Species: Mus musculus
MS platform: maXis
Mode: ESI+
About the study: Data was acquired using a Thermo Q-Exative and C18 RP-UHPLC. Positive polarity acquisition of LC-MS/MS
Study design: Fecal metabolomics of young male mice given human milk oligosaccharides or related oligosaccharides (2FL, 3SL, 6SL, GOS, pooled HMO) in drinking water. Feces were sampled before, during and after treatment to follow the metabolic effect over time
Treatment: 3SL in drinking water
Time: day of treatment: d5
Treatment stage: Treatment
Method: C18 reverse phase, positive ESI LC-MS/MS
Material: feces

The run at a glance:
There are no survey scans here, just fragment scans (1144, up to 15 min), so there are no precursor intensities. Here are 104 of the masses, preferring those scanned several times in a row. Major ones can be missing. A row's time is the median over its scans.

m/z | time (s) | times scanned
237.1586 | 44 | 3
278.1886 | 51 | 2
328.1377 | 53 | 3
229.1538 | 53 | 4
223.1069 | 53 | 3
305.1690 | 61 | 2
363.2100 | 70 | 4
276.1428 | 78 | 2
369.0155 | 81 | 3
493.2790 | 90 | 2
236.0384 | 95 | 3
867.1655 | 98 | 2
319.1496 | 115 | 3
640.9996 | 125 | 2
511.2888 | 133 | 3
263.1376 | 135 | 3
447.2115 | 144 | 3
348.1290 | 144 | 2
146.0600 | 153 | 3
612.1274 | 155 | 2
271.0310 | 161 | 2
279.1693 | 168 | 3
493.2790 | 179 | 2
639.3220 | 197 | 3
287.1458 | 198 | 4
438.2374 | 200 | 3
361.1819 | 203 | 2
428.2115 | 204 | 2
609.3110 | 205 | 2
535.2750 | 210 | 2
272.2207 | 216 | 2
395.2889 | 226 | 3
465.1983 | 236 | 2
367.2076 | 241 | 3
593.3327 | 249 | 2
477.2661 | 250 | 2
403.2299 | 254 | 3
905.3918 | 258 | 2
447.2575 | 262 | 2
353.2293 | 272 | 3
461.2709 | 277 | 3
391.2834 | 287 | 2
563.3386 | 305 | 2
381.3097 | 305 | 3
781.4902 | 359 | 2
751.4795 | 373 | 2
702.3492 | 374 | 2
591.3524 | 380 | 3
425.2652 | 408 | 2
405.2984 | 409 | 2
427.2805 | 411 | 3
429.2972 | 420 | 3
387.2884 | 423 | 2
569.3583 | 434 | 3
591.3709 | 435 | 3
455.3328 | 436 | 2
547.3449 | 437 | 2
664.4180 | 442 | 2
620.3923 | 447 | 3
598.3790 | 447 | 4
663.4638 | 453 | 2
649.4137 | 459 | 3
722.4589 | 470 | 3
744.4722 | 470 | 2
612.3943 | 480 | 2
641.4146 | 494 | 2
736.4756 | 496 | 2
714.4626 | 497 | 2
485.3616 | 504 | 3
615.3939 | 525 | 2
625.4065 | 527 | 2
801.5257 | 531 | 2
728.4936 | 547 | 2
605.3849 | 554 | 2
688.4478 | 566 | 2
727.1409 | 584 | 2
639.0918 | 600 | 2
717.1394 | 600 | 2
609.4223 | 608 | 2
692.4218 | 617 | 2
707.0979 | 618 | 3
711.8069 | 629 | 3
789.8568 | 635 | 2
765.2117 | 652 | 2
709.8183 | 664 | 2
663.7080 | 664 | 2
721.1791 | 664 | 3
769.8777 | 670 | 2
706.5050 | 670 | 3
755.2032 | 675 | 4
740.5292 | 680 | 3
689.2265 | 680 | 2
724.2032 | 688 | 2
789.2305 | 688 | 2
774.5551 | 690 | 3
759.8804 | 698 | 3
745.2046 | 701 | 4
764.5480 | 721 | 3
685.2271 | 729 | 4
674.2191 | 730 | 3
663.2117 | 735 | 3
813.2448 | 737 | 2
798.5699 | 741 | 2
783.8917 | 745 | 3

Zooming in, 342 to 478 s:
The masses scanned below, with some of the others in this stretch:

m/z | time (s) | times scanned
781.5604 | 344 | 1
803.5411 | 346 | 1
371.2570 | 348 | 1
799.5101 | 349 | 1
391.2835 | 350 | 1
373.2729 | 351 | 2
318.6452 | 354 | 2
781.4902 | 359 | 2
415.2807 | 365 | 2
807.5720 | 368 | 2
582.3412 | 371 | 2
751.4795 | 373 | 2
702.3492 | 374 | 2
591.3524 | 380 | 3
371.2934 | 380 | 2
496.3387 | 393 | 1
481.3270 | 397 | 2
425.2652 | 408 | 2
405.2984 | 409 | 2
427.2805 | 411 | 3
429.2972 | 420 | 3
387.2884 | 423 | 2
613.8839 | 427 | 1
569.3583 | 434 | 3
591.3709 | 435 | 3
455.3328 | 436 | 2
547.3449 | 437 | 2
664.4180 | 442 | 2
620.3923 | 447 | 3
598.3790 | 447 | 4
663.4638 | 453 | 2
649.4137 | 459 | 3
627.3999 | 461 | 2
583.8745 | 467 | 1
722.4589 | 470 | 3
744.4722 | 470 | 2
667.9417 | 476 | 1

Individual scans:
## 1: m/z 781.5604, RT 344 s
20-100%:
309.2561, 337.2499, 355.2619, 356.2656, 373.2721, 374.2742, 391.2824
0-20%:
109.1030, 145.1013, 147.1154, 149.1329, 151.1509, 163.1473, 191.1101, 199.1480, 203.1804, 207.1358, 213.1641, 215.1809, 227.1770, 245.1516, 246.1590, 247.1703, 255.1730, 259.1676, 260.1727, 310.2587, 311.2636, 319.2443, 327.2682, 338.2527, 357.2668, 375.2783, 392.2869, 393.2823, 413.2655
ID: The ion is C48H77O8+. (p = 1.00). Likely class: Steroids and steroid derivatives.
Peak assignments:
  m/z 145.1013 C11H13+
  m/z 245.1516 C16H21O2+
  m/z 259.1676 C17H23O2+
  m/z 309.2561 C23H33+
  m/z 319.2443 C17H35O5+
  m/z 337.2499 C24H33O+
  m/z 355.2619 C24H35O2+
  m/z 373.2721 C24H37O3+
  m/z 391.2824 C24H39O4+

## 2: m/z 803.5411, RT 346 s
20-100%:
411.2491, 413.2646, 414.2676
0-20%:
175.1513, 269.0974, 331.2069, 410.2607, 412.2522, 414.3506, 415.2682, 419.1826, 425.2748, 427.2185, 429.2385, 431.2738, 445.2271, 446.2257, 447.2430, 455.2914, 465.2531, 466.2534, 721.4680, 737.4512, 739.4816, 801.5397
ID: The ion is C48H76NaO8+. (p = 1.00) Likely class: Steroids and steroid derivatives.

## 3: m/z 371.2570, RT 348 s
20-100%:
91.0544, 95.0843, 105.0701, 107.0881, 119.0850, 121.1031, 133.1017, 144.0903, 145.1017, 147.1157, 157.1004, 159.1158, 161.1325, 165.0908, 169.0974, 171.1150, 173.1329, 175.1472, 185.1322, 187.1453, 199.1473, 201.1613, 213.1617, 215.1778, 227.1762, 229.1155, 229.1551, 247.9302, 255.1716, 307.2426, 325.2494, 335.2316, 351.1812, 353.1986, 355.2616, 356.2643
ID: The ion is C24H35O3+. (p = 1.00). Likely class: Steroids and steroid derivatives.
Peak assignments:
  m/z 91.0544 C7H7+
  m/z 95.0843 C7H11+
  m/z 105.0701 C8H9+
  m/z 119.0850 C9H11+
  m/z 133.1017 C10H13+
  m/z 145.1017 C11H13+
  m/z 147.1157 C11H15+
  m/z 157.1004 C12H13+
  m/z 159.1158 C12H15+
  m/z 161.1325 C12H17+
  m/z 165.0908 C10H13O2+
  m/z 171.1150 C13H15+
  m/z 173.1329 C13H17+
  m/z 175.1472 C13H19+
  m/z 185.1322 C14H17+
  m/z 199.1473 C15H19+
  m/z 213.1617 C16H21+
  m/z 215.1778 C16H23+
  m/z 255.1716 C18H23O+
  m/z 307.2426 C23H31+
  m/z 325.2494 C23H33O+

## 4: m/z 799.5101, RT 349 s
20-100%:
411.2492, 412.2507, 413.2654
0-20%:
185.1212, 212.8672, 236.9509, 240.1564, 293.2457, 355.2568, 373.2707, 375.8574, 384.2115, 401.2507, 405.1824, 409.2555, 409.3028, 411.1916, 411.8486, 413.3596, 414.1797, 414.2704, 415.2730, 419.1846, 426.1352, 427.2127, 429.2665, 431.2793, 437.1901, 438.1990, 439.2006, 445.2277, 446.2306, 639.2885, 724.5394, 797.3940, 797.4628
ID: The ion is C48H72NaO8+. (p = 1.00) Likely class: Steroids and steroid derivatives.

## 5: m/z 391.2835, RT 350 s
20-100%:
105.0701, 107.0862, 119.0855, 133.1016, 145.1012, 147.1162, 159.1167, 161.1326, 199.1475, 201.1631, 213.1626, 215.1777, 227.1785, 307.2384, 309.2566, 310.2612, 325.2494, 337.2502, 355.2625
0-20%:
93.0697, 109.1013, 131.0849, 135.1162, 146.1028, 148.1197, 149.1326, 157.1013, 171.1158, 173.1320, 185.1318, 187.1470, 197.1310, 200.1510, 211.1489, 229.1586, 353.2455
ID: [M+H]+ of C24H38O4. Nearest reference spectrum 12-Ketolithocholic acid, C1C(=O)C2(C)C(C(C)CCC(=O)O)CCC2C2CCC3CC(O)CCC3(C)C12; the fit is partial, so an isomer is as likely. Belongs to Lipids and lipid-like molecules > Steroids and steroid derivatives.
Peak assignments:
  m/z 93.0697 C7H9+
  m/z 105.0701 C8H9+
  m/z 107.0862 C8H11+
  m/z 109.1013 C8H13+
  m/z 119.0855 C9H11+
  m/z 131.0849 C10H11+
  m/z 133.1016 C10H13+
  m/z 135.1162 C10H15+
  m/z 145.1012 C11H13+
  m/z 147.1162 C11H15+
  m/z 149.1326 C11H17+
  m/z 157.1013 C12H13+
  m/z 159.1167 C12H15+
  m/z 161.1326 C12H17+
  m/z 171.1158 C13H15+
  m/z 173.1320 C13H17+
  m/z 185.1318 C14H17+
  m/z 187.1470 C14H19+
  m/z 199.1475 C15H19+
  m/z 201.1631 C15H21+
  m/z 213.1626 C16H21+
  m/z 215.1777 C16H23+
  m/z 227.1785 C17H23+
  m/z 229.1586 C16H21O+
  m/z 309.2566 C23H33+
  m/z 337.2502 C24H33O+
  m/z 355.2625 C24H35O2+

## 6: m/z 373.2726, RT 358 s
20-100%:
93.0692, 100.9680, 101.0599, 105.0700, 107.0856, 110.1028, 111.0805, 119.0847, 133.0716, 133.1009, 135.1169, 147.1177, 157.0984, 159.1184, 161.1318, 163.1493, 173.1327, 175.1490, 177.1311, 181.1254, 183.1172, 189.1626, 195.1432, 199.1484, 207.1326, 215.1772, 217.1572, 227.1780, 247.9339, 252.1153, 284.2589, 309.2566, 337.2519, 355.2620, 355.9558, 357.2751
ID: The ion is C24H37O3+. (p = 0.96). Likely class: Steroids and steroid derivatives.
Chance of each structure:
  CC(CCC(=O)O)C1CCC2C3C(=O)CC4CC=CCC4(C)C3CCC12C as [M+H]+ (in silico), p=8%
  CC(CCC(=O)O)C1CCC2C3CC(=O)C4CC(O)CCC4(C)C3CCC12C as [M+H-H2O]+, p=4%
  3a,7k-chenodeoxy-cholic-acid, CC(CCC(=O)O)C1CCC2C3C(=O)CC4CC(O)CCC4(C)C3CCC12C as [M+H-H2O]+, p=3%
  not listed, p=85%
Peak assignments:
  m/z 93.0692 C7H9+
  m/z 101.0599 C5H9O2+
  m/z 105.0700 C8H9+
  m/z 107.0856 C8H11+
  m/z 111.0805 C7H11O+
  m/z 119.0847 C9H11+
  m/z 133.1009 C10H13+
  m/z 135.1169 C10H15+
  m/z 161.1318 C12H17+
  m/z 173.1327 C13H17+
  m/z 183.1172 C14H15+
  m/z 189.1626 C14H21+
  m/z 199.1484 C15H19+
  m/z 215.1772 C16H23+
  m/z 217.1572 C15H21O+
  m/z 227.1780 C17H23+
  m/z 309.2566 C23H33+
  m/z 337.2519 C24H33O+
  m/z 355.2620 C24H35O2+

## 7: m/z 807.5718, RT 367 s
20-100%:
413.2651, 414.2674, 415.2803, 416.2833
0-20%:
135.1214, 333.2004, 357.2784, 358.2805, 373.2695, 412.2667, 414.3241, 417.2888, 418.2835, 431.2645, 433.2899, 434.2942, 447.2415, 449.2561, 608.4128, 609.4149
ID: The ion is C48H80NaO8+. (p = 1.00). Likely class: Steroids and steroid derivatives.
Peak assignments:
  m/z 357.2784 C24H37O2+

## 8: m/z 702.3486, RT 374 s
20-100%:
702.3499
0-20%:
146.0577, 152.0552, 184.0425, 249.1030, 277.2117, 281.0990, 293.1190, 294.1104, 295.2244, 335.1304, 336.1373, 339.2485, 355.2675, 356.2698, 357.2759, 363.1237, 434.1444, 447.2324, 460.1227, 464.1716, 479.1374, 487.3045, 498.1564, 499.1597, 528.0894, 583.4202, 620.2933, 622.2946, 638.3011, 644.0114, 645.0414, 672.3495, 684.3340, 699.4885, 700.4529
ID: Precursor loses H2O to 684.3340. Candidate ion formulas, none certain: C37H52NO12+, score 0.61; C32H57NNaO12S+, score 0.08. If right, neutral C37H51NO12, [M+H]+. If C37H52NO12+: assigned ions: 684.3340 C37H50NO11+, 499.1597 C26H27O10+, 498.1564 C22H28NO12+, 487.3045 C29H43O6+, 464.1716 C19H30NO12+, 460.1227 C22H22NO10+, 447.2324 C25H35O7+, 434.1444 C21H24NO9+, 357.2759 C24H37O2+, 336.1373 C24H18NO+, 335.1304 C14H23O9+, 295.2244 C18H31O3+, 294.1104 C18H16NO3+, 281.0990 C14H17O6+, 152.0552 C4H10NO5+. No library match.

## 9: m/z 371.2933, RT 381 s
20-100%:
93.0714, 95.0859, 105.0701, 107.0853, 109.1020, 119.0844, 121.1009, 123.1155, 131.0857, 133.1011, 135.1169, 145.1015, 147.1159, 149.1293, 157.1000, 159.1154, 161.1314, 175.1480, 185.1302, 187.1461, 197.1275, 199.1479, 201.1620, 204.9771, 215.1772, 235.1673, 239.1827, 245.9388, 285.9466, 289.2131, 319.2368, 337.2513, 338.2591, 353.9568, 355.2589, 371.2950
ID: The ion is C25H39O2+. (p = 1.00). Likely class: Steroids and steroid derivatives.
Peak assignments:
  m/z 95.0859 C7H11+
  m/z 105.0701 C8H9+
  m/z 107.0853 C8H11+
  m/z 109.1020 C8H13+
  m/z 119.0844 C9H11+
  m/z 121.1009 C9H13+
  m/z 123.1155 C9H15+
  m/z 131.0857 C10H11+
  m/z 133.1011 C10H13+
  m/z 135.1169 C10H15+
  m/z 145.1015 C11H13+
  m/z 147.1159 C11H15+
  m/z 157.1000 C12H13+
  m/z 159.1154 C12H15+
  m/z 161.1314 C12H17+
  m/z 175.1480 C13H19+
  m/z 187.1461 C14H19+
  m/z 199.1479 C15H19+
  m/z 201.1620 C15H21+
  m/z 215.1772 C16H23+
  m/z 235.1673 C15H23O2+
  m/z 289.2131 C19H29O2+
  m/z 337.2513 C24H33O+
  m/z 355.2589 C24H35O2+
  m/z 371.2950 C25H39O2+ precursor

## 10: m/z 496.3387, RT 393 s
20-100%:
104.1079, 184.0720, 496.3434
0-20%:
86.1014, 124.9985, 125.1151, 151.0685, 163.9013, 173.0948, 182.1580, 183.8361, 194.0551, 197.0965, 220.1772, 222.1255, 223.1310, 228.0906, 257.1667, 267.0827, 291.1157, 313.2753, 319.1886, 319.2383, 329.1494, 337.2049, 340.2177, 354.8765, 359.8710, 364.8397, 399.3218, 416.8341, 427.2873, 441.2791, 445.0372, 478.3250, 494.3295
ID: Level 3: LPC 16:0 | C24H50NO7P | [M+H]+. Branching and the place of the chain on the backbone are not determined.
Peak assignments:
  m/z 104.1079 C5H14NO+
  m/z 124.9985 C2H6O4P+
  m/z 173.0948 C12H13O+
  m/z 184.0720 C5H15NO4P+
  m/z 197.0965 C14H13O+
  m/z 223.1310 C13H19O3+
  m/z 319.2383 C17H36O3P+
  m/z 478.3250 C24H49NO6P+
  m/z 496.3434 C24H51NO7P+ precursor

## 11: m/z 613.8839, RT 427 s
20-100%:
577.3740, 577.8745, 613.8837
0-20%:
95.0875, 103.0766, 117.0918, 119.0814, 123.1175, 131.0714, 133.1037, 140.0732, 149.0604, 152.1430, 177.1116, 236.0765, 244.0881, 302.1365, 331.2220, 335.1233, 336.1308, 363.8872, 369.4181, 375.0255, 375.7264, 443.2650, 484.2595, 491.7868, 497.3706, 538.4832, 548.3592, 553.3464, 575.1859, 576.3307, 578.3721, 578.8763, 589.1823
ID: Small ions: 152.1430 C10H18N+, 123.1175 C9H15+, 117.0918 C6H13O2+. No confident formula. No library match.

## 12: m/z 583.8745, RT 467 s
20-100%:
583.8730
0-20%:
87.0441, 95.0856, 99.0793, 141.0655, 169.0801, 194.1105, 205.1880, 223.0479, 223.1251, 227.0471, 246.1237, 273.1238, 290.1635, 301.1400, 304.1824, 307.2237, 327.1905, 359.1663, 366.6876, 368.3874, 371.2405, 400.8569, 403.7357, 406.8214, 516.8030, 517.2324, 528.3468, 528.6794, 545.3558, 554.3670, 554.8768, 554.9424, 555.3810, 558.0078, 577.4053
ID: Small ions: 95.0856 C7H11+, 87.0441 C4H7O2+. No confident formula. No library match.

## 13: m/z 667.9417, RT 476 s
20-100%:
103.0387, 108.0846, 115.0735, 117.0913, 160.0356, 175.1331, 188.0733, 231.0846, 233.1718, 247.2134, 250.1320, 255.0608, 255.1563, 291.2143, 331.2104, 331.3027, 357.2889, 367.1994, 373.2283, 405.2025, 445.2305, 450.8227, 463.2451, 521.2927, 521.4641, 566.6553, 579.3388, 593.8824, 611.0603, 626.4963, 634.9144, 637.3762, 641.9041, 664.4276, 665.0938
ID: Small ions: 117.0913 C6H13O2+, 103.0387 C4H7O3+. No confident formula. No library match.

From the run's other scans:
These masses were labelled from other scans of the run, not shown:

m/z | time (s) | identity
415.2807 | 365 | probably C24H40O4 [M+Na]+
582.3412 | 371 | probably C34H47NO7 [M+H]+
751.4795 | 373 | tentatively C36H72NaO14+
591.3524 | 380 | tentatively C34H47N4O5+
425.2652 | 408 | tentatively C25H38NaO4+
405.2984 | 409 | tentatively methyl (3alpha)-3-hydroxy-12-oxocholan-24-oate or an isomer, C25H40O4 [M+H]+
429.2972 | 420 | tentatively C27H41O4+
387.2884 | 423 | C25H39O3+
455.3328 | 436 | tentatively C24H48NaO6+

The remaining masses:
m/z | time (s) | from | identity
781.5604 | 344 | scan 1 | C48H77O8+
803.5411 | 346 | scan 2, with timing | probably [2M+Na]+ of the molecule that gives 391.2835 (tentatively 12-Ketolithocholic acid or an isomer)
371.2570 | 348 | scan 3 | C24H35O3+
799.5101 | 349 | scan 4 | C48H72NaO8+
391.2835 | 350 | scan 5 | tentatively 12-Ketolithocholic acid or an isomer, C24H38O4 [M+H]+
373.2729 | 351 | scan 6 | C24H37O3+
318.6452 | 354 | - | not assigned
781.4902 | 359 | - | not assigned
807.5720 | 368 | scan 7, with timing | probably [2M+Na]+ of the molecule that gives 415.2807 (C24H40O4)
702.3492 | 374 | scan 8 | not assigned
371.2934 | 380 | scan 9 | C25H39O2+
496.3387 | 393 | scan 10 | LPC 16:0, C24H50NO7P [M+H]+
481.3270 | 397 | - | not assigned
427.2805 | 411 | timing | probably [M+Na]+ of the molecule that gives 405.2984 (C25H40O4)
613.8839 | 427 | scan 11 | not assigned
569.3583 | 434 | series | likely a PEG-type polymer or detergent, one of a series with steps of C2H4O
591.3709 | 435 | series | likely a PEG-type polymer or detergent, one of a series with steps of C2H4O
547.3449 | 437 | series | likely a PEG-type polymer or detergent, one of a series with steps of C2H4O
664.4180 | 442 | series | likely a PEG-type polymer or detergent, one of a series with steps of C2H4O
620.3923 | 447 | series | likely a PEG-type polymer or detergent, one of a series with steps of C2H4O
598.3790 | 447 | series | likely a PEG-type polymer or detergent, one of a series with steps of C2H4O
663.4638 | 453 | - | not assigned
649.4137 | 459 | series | likely a PEG-type polymer or detergent, one of a series with steps of C2H4O
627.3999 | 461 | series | likely a PEG-type polymer or detergent, one of a series with steps of C2H4O
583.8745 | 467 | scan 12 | not assigned
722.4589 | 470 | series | likely a PEG-type polymer or detergent, one of a series with steps of C2H4O
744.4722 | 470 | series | likely a PEG-type polymer or detergent, one of a series with steps of C2H4O
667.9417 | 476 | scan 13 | not assigned

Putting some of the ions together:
- At 350 s, 2 masses probably come from one molecule, tentatively 12-Ketolithocholic acid or an isomer (C24H38O4): 391.2835 [M+H]+ and 803.5411 [2M+Na]+.
- At 365 s, 2 masses probably come from one molecule, C24H40O4: 415.2807 [M+Na]+ and 807.5720 [2M+Na]+.
- At 409 s, 2 masses probably come from one molecule, tentatively methyl (3alpha)-3-hydroxy-12-oxocholan-24-oate or an isomer (C25H40O4): 405.2984 [M+H]+ and 427.2805 [M+Na]+.